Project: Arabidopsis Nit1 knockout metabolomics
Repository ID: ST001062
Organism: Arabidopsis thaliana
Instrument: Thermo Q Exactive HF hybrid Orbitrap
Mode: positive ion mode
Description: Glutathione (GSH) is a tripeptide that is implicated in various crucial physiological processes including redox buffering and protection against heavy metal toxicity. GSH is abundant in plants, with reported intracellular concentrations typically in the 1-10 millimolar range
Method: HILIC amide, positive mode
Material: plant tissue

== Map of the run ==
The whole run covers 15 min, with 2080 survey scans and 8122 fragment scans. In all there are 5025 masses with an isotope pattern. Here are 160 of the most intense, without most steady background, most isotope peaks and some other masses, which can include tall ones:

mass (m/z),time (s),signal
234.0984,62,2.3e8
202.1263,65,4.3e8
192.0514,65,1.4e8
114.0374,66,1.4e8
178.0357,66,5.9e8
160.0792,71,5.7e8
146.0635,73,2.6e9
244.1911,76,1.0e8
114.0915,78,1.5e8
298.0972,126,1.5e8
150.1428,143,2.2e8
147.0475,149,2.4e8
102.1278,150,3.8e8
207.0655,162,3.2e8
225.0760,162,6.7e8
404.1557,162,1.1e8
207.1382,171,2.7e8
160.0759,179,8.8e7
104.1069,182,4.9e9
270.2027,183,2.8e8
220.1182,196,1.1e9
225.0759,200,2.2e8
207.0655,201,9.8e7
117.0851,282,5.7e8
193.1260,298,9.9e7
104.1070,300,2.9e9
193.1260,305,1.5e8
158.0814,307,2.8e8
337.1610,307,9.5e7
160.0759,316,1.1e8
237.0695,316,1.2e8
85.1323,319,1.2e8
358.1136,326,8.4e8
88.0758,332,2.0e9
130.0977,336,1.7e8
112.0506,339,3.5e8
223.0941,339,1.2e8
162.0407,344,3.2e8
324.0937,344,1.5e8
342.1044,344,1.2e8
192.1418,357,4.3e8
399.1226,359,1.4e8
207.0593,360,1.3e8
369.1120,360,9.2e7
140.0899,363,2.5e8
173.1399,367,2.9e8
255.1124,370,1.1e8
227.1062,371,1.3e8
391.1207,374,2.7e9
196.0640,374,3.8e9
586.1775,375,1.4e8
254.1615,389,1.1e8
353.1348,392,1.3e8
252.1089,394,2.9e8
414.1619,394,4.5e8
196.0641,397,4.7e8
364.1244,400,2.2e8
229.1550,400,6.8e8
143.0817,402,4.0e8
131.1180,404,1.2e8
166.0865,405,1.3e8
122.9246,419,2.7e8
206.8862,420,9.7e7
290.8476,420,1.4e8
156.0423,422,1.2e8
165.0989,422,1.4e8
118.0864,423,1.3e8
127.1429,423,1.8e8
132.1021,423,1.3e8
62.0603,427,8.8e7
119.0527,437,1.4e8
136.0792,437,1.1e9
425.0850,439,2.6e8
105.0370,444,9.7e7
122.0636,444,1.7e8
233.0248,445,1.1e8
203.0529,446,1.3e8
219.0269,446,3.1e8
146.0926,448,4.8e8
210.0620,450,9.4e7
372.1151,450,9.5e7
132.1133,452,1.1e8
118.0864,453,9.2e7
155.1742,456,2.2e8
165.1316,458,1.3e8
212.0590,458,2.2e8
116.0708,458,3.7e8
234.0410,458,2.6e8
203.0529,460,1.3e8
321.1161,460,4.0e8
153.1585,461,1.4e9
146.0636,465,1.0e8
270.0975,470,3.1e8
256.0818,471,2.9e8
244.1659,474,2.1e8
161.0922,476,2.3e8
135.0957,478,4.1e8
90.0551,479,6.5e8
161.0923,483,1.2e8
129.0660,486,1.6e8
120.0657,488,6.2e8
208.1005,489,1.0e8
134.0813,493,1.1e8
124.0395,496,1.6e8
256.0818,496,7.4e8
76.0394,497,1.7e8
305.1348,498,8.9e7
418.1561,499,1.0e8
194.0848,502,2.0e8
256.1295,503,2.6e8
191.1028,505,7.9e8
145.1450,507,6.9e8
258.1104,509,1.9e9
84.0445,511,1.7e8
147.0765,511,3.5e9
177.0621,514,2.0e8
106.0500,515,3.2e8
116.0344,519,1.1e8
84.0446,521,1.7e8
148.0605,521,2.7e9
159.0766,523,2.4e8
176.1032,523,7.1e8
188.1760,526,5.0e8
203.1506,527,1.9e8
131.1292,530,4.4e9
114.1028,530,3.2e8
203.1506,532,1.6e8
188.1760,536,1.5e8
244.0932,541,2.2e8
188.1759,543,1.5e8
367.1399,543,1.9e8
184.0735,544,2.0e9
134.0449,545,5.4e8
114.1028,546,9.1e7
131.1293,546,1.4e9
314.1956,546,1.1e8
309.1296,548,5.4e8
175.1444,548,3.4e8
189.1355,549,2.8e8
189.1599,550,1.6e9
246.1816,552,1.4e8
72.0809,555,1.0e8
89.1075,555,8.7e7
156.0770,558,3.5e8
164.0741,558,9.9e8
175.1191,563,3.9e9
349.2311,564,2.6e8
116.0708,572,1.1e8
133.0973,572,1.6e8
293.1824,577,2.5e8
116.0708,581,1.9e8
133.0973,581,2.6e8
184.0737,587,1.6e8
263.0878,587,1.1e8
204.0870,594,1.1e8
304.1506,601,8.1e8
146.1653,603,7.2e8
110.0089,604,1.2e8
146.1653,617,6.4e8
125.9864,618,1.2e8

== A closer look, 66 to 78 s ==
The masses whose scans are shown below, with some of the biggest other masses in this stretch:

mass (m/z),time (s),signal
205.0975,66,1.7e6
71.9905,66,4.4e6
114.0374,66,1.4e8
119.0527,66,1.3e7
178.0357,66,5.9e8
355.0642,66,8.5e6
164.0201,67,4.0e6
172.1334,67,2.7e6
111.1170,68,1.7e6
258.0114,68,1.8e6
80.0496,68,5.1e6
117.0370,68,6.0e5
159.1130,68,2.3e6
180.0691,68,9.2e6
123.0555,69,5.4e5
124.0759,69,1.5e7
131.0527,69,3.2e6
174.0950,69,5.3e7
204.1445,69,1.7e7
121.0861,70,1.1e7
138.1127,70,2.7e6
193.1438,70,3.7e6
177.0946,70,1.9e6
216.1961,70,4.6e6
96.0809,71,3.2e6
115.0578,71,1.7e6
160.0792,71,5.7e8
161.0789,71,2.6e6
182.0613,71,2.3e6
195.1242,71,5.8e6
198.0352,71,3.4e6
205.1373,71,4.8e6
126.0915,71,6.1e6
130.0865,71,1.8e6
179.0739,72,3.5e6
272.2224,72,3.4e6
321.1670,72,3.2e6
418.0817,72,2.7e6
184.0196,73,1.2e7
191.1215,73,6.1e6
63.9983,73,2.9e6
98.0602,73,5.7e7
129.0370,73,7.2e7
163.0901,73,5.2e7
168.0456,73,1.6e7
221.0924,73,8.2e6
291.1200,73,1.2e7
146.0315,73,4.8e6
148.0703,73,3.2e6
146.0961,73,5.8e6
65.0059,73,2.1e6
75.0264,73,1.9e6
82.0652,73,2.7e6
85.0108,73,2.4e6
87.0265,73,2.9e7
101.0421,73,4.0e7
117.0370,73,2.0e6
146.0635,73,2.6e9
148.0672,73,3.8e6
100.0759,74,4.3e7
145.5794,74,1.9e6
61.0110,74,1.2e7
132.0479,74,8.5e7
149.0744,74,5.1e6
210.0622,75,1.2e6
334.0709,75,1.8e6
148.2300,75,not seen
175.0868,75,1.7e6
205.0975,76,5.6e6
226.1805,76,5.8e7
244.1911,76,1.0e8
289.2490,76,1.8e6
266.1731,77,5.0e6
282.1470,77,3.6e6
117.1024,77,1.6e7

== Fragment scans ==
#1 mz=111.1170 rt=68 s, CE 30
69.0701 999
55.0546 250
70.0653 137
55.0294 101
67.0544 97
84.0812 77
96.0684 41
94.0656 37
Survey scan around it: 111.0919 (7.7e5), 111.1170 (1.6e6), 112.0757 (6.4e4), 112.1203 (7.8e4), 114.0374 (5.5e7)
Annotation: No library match. Formula: undetermined. Precursor loses C3H6 to 69.0701, C4H8 to 55.0546. Fragments with one fitting formula: 69.0701 C5H9+, 67.0544 C5H7+, 55.0546 C4H7+.

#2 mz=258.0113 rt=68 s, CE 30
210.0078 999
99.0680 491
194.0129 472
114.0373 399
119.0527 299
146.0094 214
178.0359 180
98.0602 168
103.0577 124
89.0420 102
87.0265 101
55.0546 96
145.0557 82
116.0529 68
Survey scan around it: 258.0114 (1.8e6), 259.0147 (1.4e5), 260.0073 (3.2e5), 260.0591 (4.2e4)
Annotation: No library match. Formula: undetermined. Precursor loses CH4S to 210.0078. Fragments with one fitting formula: 55.0546 C4H7+.

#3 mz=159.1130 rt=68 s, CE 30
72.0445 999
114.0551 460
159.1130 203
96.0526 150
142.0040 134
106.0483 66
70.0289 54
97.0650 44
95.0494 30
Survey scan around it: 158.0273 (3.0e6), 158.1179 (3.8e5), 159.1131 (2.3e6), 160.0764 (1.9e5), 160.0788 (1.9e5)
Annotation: Tentatively N,N-dimethylmorpholine-4-carboxamide, CN(C)C(=O)N1CCOCC1 (C7H14N2O2, [M+H]+). Likely class: Oxazinanes.
Candidates for C7H14N2O2 [M+H]+, with the chance of each: N,N-dimethylmorpholine-4-carboxamide, CN(C)C(=O)N1CCOCC1 (0.60) | none of these (0.40)
Fragment ions: 159.1130 = C7H15N2O2+ precursor | 114.0551 = C5H8NO2+ loss of C2H7N | 97.0650 = C6H9O+ loss of CH6N2O | 72.0445 = C3H6NO+ loss of C4H9NO | 70.0289 = C3H4NO+ loss of C4H11NO

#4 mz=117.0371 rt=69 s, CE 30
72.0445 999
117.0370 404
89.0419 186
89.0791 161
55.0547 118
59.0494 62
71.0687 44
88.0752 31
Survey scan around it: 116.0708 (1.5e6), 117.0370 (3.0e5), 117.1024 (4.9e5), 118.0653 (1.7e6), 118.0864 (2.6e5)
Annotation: Best ion formula, uncertain: C5H9OS+. Some main peaks are unassigned, so the spectrum may be mixed. The spectrum may be mixed.

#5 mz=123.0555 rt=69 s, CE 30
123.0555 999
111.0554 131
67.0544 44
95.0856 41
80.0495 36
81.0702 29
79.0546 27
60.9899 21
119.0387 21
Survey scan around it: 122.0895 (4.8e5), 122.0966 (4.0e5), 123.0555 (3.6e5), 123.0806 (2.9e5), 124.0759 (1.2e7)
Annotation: Likely formula C6H6N2O ([M+H]+, ion C6H7N2O+).
Candidates for C6H6N2O [M+H]+, with the chance of each: Nicotinamide, NC(=O)c1cccnc1 (0.24) | Isonicotinamide, NC(=O)c1ccncc1 (0.05) | 1,2-diazabicyclo[3.2.1]oct-3-yn-7-one, O=C1CC2C#CNN1C2 (0.04) | none of these (0.67)
Fragment ions: 123.0555 = C6H7N2O+ precursor | 80.0495 = C5H6N+ loss of HNCO | 67.0544 = C5H7+ loss of CN2O

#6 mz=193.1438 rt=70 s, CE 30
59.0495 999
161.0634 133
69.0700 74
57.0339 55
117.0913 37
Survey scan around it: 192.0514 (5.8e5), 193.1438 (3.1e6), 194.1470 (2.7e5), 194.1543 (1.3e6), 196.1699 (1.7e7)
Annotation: Likely formula C9H20O4 ([M+H]+, ion C9H21O4+).
Candidates for C9H20O4 [M+H]+, with the chance of each: 2-[2-(2-hydroxypropoxy)propoxy]propan-1-ol, CC(O)COC(C)COC(C)CO (0.34) | 3-[3-(3-hydroxypropoxy)propoxy]propan-1-ol, OCCCOCCCOCCCO (0.28) | 1-[2-(2-hydroxypropoxy)propoxy]propan-2-ol, CC(O)COCC(C)OCC(C)O (0.05) | none of these (0.33)
Fragment ions: 69.0700 = C5H9+ | 59.0495 = C3H7O+ loss of C6H14O3 | 57.0339 = C3H5O+

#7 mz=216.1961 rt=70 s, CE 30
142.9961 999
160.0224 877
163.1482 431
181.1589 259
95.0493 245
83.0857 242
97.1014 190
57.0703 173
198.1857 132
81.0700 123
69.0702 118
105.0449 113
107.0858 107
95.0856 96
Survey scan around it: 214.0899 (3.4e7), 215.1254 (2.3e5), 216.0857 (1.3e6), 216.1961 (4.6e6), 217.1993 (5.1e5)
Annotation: Best ion formula, uncertain: C12H26NO2+.
Fragment ions: 198.1857 = C12H24NO+ loss of H2O | 181.1589 = C12H21O+ loss of H2O + NH3 | 163.1482 = C12H19+ loss of 2 H2O + NH3 | 107.0858 = C8H11+ | 97.1014 = C7H13+ loss of C5H13NO2 | 95.0856 = C7H11+ | 95.0493 = C6H7O+ | 83.0857 = C6H11+ loss of C6H15NO2 | 81.0700 = C6H9+ | 69.0702 = C5H9+ loss of C7H17NO2 | 57.0703 = C4H9+ loss of C8H17NO2

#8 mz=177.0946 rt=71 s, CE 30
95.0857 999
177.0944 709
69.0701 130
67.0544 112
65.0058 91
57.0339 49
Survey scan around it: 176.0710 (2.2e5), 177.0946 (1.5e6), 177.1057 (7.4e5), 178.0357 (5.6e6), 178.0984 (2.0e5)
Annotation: Likely formula C8H16O2S ([M+H]+, ion C8H17O2S+).
Fragment ions: 177.0944 = C8H17O2S+ precursor | 95.0857 = C7H11+ | 69.0701 = C5H9+ loss of C3H8O2S | 67.0544 = C5H7+ | 65.0058 = CH5OS+ loss of C7H12O | 57.0339 = C3H5O+ loss of C5H12OS

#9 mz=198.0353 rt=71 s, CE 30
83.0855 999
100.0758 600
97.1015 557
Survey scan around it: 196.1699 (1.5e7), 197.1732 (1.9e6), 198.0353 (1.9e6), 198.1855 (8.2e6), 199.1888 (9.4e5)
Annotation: Tentatively 6-methylsulfinylhexanenitrile, C[S+]([O-])CCCCCC#N (C7H13NOS, [M+K]+). This ion alone may not settle the call. The spectrum may be mixed.
Fragment ions: 100.0758 = C5H10NO+ loss of C2H3KS | 97.1015 = C7H13+ loss of KNOS | 83.0855 = C6H11+ loss of CH2KNOS

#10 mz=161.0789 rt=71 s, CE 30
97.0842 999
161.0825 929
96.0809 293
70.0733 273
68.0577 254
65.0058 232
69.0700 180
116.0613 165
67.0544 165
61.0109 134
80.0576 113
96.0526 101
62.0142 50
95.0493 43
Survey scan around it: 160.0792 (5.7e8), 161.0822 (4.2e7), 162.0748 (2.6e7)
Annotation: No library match. Formula: undetermined. Fragments with one fitting formula: 96.0809 C6H10N+. The spectrum may be mixed.

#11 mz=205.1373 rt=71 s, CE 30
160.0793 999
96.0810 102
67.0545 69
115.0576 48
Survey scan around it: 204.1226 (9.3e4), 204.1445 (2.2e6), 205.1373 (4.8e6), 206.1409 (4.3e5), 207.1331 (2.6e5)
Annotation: Best ion formula, uncertain: C9H21N2OS+.
Fragment ions: 160.0793 = C7H14NOS+ loss of C2H7N | 115.0576 = C6H11S+ loss of C3H10N2O | 96.0810 = C6H10N+ | 67.0545 = C5H7+

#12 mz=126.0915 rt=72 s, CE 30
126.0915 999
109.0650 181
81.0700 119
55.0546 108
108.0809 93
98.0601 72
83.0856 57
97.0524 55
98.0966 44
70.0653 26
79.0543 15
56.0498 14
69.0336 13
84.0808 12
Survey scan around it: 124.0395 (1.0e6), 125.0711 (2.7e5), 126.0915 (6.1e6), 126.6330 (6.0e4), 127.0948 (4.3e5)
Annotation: The ion is C7H12NO+.
Fragment ions: 126.0915 = C7H12NO+ precursor | 109.0650 = C7H9O+ loss of NH3 | 108.0809 = C7H10N+ loss of H2O | 98.0966 = C6H12N+ loss of CO | 98.0601 = C5H8NO+ loss of C2H4 | 84.0808 = C5H10N+ loss of C2H2O | 83.0856 = C6H11+ loss of HNCO | 81.0700 = C6H9+ loss of CH3NO | 79.0543 = C6H7+ loss of CH5NO | 70.0653 = C4H8N+ loss of C3H4O | 69.0336 = C4H5O+ loss of C3H7N | 56.0498 = C3H6N+ loss of C4H6O | 55.0546 = C4H7+ loss of C3H5NO

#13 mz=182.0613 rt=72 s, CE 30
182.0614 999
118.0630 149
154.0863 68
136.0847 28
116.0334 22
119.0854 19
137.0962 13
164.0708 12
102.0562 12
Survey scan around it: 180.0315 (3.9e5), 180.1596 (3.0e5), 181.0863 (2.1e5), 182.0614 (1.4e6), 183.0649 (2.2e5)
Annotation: Elutes with scan 9, and together they fit one molecule, C7H13NOS, as [M+K]+ there and [M+Na]+ here. Tentatively 6-methylsulfinylhexanenitrile, C[S+]([O-])CCCCCC#N (C7H13NOS, [M+Na]+).
Candidates for C7H13NOS [M+Na]+, with the chance of each: 6-methylsulfinylhexanenitrile, C[S+]([O-])CCCCCC#N (0.64) | none of these (0.36)
Fragment ions: 182.0614 = C7H13NNaOS+ precursor | 118.0630 = C6H9NNa+ loss of CH4OS

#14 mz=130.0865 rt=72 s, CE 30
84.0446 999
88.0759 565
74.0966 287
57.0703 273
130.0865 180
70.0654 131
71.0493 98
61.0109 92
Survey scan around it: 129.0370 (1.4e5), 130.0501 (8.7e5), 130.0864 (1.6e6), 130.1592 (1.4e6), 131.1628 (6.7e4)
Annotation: Likely formula C6H11NO2 ([M+H]+, ion C6H12NO2+). The spectrum may be mixed.
Fragment ions: 130.0865 = C6H12NO2+ precursor | 88.0759 = C4H10NO+ loss of C2H2O | 84.0446 = C4H6NO+ loss of C2H6O | 74.0966 = C4H12N+ loss of C2O2 | 71.0493 = C4H7O+ loss of C2H5NO | 70.0654 = C4H8N+ loss of C2H4O2 | 57.0703 = C4H9+ loss of C2H3NO2

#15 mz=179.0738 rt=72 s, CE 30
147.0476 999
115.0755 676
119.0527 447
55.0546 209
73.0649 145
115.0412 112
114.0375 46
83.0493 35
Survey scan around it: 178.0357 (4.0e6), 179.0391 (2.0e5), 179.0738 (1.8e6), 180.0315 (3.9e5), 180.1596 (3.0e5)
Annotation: Likely formula C7H14O3S ([M+H]+, ion C7H15O3S+).
Candidates for C7H14O3S [M+H]+, with the chance of each: methyl 5-methylsulfinylpentanoate, COC(=O)CCCCS(C)=O (0.43) | none of these (0.57)
Fragment ions: 147.0476 = C6H11O2S+ loss of CH4O | 119.0527 = C5H11OS+ loss of C2H4O2 | 115.0755 = C6H11O2+ loss of CH4OS | 73.0649 = C4H9O+ loss of C3H6O2S | 55.0546 = C4H7+ loss of C3H8O3S

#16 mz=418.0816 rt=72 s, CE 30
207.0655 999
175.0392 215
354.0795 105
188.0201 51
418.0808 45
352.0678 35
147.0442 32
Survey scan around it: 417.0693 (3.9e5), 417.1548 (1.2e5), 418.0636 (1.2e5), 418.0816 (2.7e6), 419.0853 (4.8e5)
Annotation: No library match. Formula: undetermined.

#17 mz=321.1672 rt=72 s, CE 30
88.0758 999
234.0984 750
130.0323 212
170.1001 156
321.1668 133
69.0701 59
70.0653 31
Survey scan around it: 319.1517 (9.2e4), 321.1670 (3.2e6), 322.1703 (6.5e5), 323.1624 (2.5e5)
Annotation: Likely formula C14H28N2O2S2 ([M+H]+, ion C14H29N2O2S2+).
Fragment ions: 321.1668 = C14H29N2O2S2+ precursor | 234.0984 = C10H20NOS2+ loss of C4H9NO | 170.1001 = C9H16NS+ loss of C5H13NO2S | 130.0323 = C5H8NOS+ loss of C9H21NOS | 88.0758 = C4H10NO+ | 69.0701 = C5H9+

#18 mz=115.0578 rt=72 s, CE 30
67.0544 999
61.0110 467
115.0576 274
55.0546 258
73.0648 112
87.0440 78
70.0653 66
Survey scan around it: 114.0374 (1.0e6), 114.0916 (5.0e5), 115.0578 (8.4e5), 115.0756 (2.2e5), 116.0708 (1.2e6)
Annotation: The ion is C6H11S+. Possibly formed in the source.
Fragment ions: 115.0576 = C6H11S+ precursor | 67.0544 = C5H7+ loss of CH4S | 61.0110 = C2H5S+ loss of C4H6 | 55.0546 = C4H7+ loss of C2H4S

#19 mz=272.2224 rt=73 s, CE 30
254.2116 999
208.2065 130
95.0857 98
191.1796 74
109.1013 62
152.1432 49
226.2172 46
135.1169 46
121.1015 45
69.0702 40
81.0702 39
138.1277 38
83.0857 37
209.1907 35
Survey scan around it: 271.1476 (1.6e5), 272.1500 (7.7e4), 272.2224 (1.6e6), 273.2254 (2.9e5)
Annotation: Likely formula C15H29NO3 ([M+H]+, ion C15H30NO3+).
Candidates for C15H29NO3 [M+H]+, with the chance of each: 15-amino-15-oxopentadecanoic acid, NC(=O)CCCCCCCCCCCCCC(=O)O (in silico) (0.16) | none of these (0.84)
Fragment ions: 254.2116 = C15H28NO2+ loss of H2O | 226.2172 = C14H28NO+ loss of CH2O2 | 208.2065 = C14H26N+ loss of CH2O2 + H2O | 191.1796 = C14H23+ | 152.1432 = C10H18N+ loss of C5H12O3 | 135.1169 = C10H15+ | 121.1015 = C9H13+ | 109.1013 = C8H13+ loss of C7H17NO3 | 95.0857 = C7H11+ loss of C8H19NO3 | 69.0702 = C5H9+

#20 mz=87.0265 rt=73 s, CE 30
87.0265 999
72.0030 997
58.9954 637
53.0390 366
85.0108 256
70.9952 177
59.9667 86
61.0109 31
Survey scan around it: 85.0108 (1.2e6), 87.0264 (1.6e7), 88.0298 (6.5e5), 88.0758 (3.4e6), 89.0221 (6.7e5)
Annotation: The ion is C4H7S+. Possibly formed in the source.
Fragment ions: 87.0265 = C4H7S+ precursor | 70.9952 = C3H3S+ loss of CH4 | 58.9954 = C2H3S+ loss of C2H4 | 53.0390 = C4H5+ loss of H2S

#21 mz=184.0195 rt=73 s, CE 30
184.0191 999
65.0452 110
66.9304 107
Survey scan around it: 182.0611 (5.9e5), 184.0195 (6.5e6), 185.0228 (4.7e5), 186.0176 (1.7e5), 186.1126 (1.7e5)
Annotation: The ion is C6H11KNOS+. This ion alone may not settle the call.

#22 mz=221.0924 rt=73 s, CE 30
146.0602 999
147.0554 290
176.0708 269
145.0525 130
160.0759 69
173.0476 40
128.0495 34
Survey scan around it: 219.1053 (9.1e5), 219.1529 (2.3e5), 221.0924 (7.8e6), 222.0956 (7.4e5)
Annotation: Tentatively 2-(1-methoxy-2-oxo-3H-indol-3-yl)acetamide, CON1C(=O)C(CC(N)=O)c2ccccc21 (C11H12N2O3, [M+H]+).
Candidates for C11H12N2O3 [M+H]+, with the chance of each: 2-(1-methoxy-2-oxo-3H-indol-3-yl)acetamide, CON1C(=O)C(CC(N)=O)c2ccccc21 (0.56) | none of these (0.44)
Fragment ions: 176.0708 = C10H10NO2+ loss of CH3NO | 160.0759 = C10H10NO+ loss of CH3NO2 | 147.0554 = C8H7N2O+ loss of C3H6O2 | 146.0602 = C9H8NO+ loss of C2H5NO2 | 145.0525 = C9H7NO+•

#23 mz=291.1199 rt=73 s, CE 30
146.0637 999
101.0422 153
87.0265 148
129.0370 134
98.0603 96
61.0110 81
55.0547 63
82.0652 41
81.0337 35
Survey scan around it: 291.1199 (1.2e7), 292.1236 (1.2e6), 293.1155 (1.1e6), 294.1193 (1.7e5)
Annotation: Comes out with scan 21, and the two masses fit one molecule, C6H11NOS, as [M+K]+ there and [2M+H]+ here. The ion is then C12H23N2O2S2+.
Fragment ions: 146.0637 = C6H12NOS+ loss of C6H11NOS | 129.0370 = C6H9OS+ loss of C6H14N2OS | 101.0422 = C5H9S+ loss of C7H14N2O2S | 98.0603 = C5H8NO+ loss of C7H15NOS2 | 87.0265 = C4H7S+ | 82.0652 = C5H8N+ | 61.0110 = C2H5S+ | 55.0547 = C4H7+

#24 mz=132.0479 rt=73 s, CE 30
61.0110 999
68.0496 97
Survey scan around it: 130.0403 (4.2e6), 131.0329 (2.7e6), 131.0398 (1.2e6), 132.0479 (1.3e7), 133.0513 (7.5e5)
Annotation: The ion is C5H10NOS+.
Fragment ions: 68.0496 = C4H6N+ loss of CH4OS | 61.0110 = C2H5S+ loss of C3H5NO

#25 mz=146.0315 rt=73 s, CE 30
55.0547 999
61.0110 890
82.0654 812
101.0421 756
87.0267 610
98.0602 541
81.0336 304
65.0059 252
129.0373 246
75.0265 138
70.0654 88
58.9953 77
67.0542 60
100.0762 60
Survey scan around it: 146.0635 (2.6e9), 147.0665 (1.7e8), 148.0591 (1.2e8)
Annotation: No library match. Formula: undetermined. Fragments with one fitting formula: 81.0336 C5H5O+. The spectrum may be mixed.

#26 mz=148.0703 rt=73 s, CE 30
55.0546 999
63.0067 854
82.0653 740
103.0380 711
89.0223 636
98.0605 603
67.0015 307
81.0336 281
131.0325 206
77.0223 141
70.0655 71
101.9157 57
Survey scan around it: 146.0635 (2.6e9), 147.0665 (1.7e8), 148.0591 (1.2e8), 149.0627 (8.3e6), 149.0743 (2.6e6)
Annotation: Best ion formula, uncertain: C6H12NOS+. What was isolated is the M+2 isotope of that ion. The spectrum may be mixed.

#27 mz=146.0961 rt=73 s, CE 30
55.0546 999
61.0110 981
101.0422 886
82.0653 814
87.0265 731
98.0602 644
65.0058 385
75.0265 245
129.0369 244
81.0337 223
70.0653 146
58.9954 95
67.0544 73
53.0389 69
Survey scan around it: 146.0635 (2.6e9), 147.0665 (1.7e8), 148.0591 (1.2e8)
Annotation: Best ion formula, uncertain: C10H12N+. Some main peaks are unassigned, so the spectrum may be mixed. The spectrum may be mixed.

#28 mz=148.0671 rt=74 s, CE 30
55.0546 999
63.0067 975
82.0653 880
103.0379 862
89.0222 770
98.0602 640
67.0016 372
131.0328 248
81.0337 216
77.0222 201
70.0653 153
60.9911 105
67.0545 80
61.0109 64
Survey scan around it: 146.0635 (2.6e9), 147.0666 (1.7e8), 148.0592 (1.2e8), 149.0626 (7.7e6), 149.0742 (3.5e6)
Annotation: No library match. Formula: undetermined. Fragments with one fitting formula: 70.0653 C4H8N+. Often a marker: 70.0653 (proline immonium); isomers are possible. The spectrum may be mixed.

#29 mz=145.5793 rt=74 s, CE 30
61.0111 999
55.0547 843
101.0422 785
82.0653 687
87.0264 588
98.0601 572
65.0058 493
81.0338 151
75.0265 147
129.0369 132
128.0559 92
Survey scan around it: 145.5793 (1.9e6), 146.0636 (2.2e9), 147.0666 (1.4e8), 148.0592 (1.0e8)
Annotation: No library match. Formula: undetermined. The spectrum may be mixed.

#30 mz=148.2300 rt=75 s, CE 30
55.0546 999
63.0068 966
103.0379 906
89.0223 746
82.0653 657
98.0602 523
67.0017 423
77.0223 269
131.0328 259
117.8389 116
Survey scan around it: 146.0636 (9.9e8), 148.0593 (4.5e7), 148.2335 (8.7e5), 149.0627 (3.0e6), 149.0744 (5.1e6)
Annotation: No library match. Formula: undetermined.

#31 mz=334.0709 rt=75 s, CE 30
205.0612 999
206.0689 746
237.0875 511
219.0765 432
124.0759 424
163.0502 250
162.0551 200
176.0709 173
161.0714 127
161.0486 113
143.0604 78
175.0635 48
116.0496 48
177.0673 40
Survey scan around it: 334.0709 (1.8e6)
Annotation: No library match. Ranked ion formulas (unconfirmed): C11H16N3O7S+ 0.81. If right, neutral C11H15N3O7S, [M+H]+. Under C11H16N3O7S+: fragment formulas: 237.0875 C11H13N2O4+, 205.0612 C10H9N2O3+, 176.0709 C10H10NO2+, 163.0502 C8H7N2O2+, 162.0551 C9H8NO2+, 161.0714 C9H9N2O+, 143.0604 C9H7N2+, 124.0759 C7H10NO+, 116.0496 C8H6N+.

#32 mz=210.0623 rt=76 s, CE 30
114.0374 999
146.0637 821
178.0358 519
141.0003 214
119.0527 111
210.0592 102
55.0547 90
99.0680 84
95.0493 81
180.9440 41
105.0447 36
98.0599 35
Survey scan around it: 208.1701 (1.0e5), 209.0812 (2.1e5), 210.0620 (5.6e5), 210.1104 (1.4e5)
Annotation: Likely formula C7H15NO2S2 ([M+H]+, ion C7H16NO2S2+).
Fragment ions: 178.0358 = C6H12NOS2+ loss of CH4O | 146.0637 = C6H12NOS+ loss of CH4OS | 119.0527 = C5H11OS+ loss of C2H5NOS | 114.0374 = C5H8NS+ | 95.0493 = C6H7O+ | 55.0547 = C4H7+ loss of C3H9NO2S2

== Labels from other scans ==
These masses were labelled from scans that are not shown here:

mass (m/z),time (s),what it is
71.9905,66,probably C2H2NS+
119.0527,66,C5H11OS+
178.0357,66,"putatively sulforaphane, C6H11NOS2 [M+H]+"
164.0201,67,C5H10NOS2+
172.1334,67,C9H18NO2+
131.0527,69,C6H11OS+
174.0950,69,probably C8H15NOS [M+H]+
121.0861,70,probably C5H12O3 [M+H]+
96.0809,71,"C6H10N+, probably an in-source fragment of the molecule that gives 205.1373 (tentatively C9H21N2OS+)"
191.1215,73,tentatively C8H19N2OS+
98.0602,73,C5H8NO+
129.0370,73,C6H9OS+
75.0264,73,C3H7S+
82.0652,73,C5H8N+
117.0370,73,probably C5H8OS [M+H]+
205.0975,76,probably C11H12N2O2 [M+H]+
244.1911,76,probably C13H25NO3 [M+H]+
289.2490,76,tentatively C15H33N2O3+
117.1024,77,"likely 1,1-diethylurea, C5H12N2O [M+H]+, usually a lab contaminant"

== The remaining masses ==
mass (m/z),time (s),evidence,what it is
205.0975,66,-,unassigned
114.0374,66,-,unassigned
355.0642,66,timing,probably [2M+H]+ of the molecule that gives 178.0357 (putatively sulforaphane)
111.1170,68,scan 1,unassigned
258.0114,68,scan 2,unassigned
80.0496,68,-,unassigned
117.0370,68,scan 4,tentatively C5H9OS+ (the spectrum may be mixed)
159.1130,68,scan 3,"tentatively N,N-dimethylmorpholine-4-carboxamide, C7H14N2O2 [M+H]+"
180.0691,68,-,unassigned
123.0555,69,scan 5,probably C6H6N2O [M+H]+
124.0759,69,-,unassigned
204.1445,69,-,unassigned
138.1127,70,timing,probably [M+NH4]+ of the molecule that gives 121.0861 (C5H12O3)
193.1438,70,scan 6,probably C9H20O4 [M+H]+
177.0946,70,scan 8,probably C8H16O2S [M+H]+
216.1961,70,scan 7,tentatively C12H26NO2+
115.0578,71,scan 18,C6H11S+
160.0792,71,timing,probably [M+H]+ of the molecule that gives 198.0352 (tentatively 6-methylsulfinylhexanenitrile)
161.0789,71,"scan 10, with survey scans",probably an isotope peak of 160.0792
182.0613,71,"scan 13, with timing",probably [M+Na]+ of the molecule that gives 198.0352 (tentatively 6-methylsulfinylhexanenitrile)
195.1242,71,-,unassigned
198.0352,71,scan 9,"tentatively 6-methylsulfinylhexanenitrile, C7H13NOS [M+K]+ (the spectrum may be mixed)"
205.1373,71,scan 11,tentatively C9H21N2OS+
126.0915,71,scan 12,C7H12NO+
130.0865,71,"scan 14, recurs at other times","probably C6H11NO2 [M+H]+ (the spectrum may be mixed) (perhaps background, or a peak's tail)"
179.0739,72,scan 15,probably C7H14O3S [M+H]+
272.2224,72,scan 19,probably C15H29NO3 [M+H]+
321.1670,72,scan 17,probably C14H28N2O2S2 [M+H]+
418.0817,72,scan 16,unassigned
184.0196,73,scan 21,"probably C6H11KNOS+, which with 146.0635, 168.0456, 163.0901 and 291.1200 fits [M+K]+ of C6H11NOS"
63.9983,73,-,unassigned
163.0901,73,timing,probably [M+NH4]+ of the molecule that gives 184.0196 (C6H11NOS)
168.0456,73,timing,probably [M+Na]+ of the molecule that gives 184.0196 (C6H11NOS)
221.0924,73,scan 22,"tentatively 2-(1-methoxy-2-oxo-3H-indol-3-yl)acetamide, C11H12N2O3 [M+H]+"
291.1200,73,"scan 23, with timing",probably [2M+H]+ of the molecule that gives 184.0196 (C6H11NOS)
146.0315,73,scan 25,unassigned
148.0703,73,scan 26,perhaps an isotope peak of C6H12NOS+
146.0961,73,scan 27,tentatively C10H12N+ (the spectrum may be mixed)
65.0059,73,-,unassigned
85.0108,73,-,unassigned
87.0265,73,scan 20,C4H7S+
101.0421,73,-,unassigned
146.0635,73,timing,probably [M+H]+ of the molecule that gives 184.0196 (C6H11NOS)
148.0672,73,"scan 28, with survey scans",probably an isotope peak of 146.0635
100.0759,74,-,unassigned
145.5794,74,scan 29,unassigned
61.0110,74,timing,probably an in-source fragment of the molecule that gives 132.0479 (C5H10NOS+)
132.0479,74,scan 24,C5H10NOS+
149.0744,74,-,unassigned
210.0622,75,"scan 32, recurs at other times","probably C7H15NO2S2 [M+H]+ (perhaps background, or a peak's tail)"
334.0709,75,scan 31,unassigned
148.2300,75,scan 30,unassigned
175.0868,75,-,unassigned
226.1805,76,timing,probably [M+H-H2O]+ of the molecule that gives 244.1911 (C13H25NO3)
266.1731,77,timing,probably [M+Na]+ of the molecule that gives 244.1911 (C13H25NO3)
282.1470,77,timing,probably [M+K]+ of the molecule that gives 244.1911 (C13H25NO3)

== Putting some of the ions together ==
- At 66 s, 2 masses probably come from one molecule, putatively sulforaphane (C6H11NOS2): 178.0357 [M+H]+ and 355.0642 [2M+H]+.
- At 70 s, 2 masses probably come from one molecule, C5H12O3: 121.0861 [M+H]+ and 138.1127 [M+NH4]+.
- At 71 s, 3 masses probably come from one molecule, tentatively 6-methylsulfinylhexanenitrile (C7H13NOS): 198.0352 [M+K]+, 160.0792 [M+H]+ and 182.0613 [M+Na]+.
- At 73 s, 5 masses probably come from one molecule, C6H11NOS: 184.0196 [M+K]+, 146.0635 [M+H]+, 168.0456 [M+Na]+, 163.0901 [M+NH4]+ and 291.1200 [2M+H]+.
- At 76 s, 4 masses probably come from one molecule, C13H25NO3: 244.1911 [M+H]+, 266.1731 [M+Na]+, 282.1470 [M+K]+ and 226.1805 [M+H-H2O]+.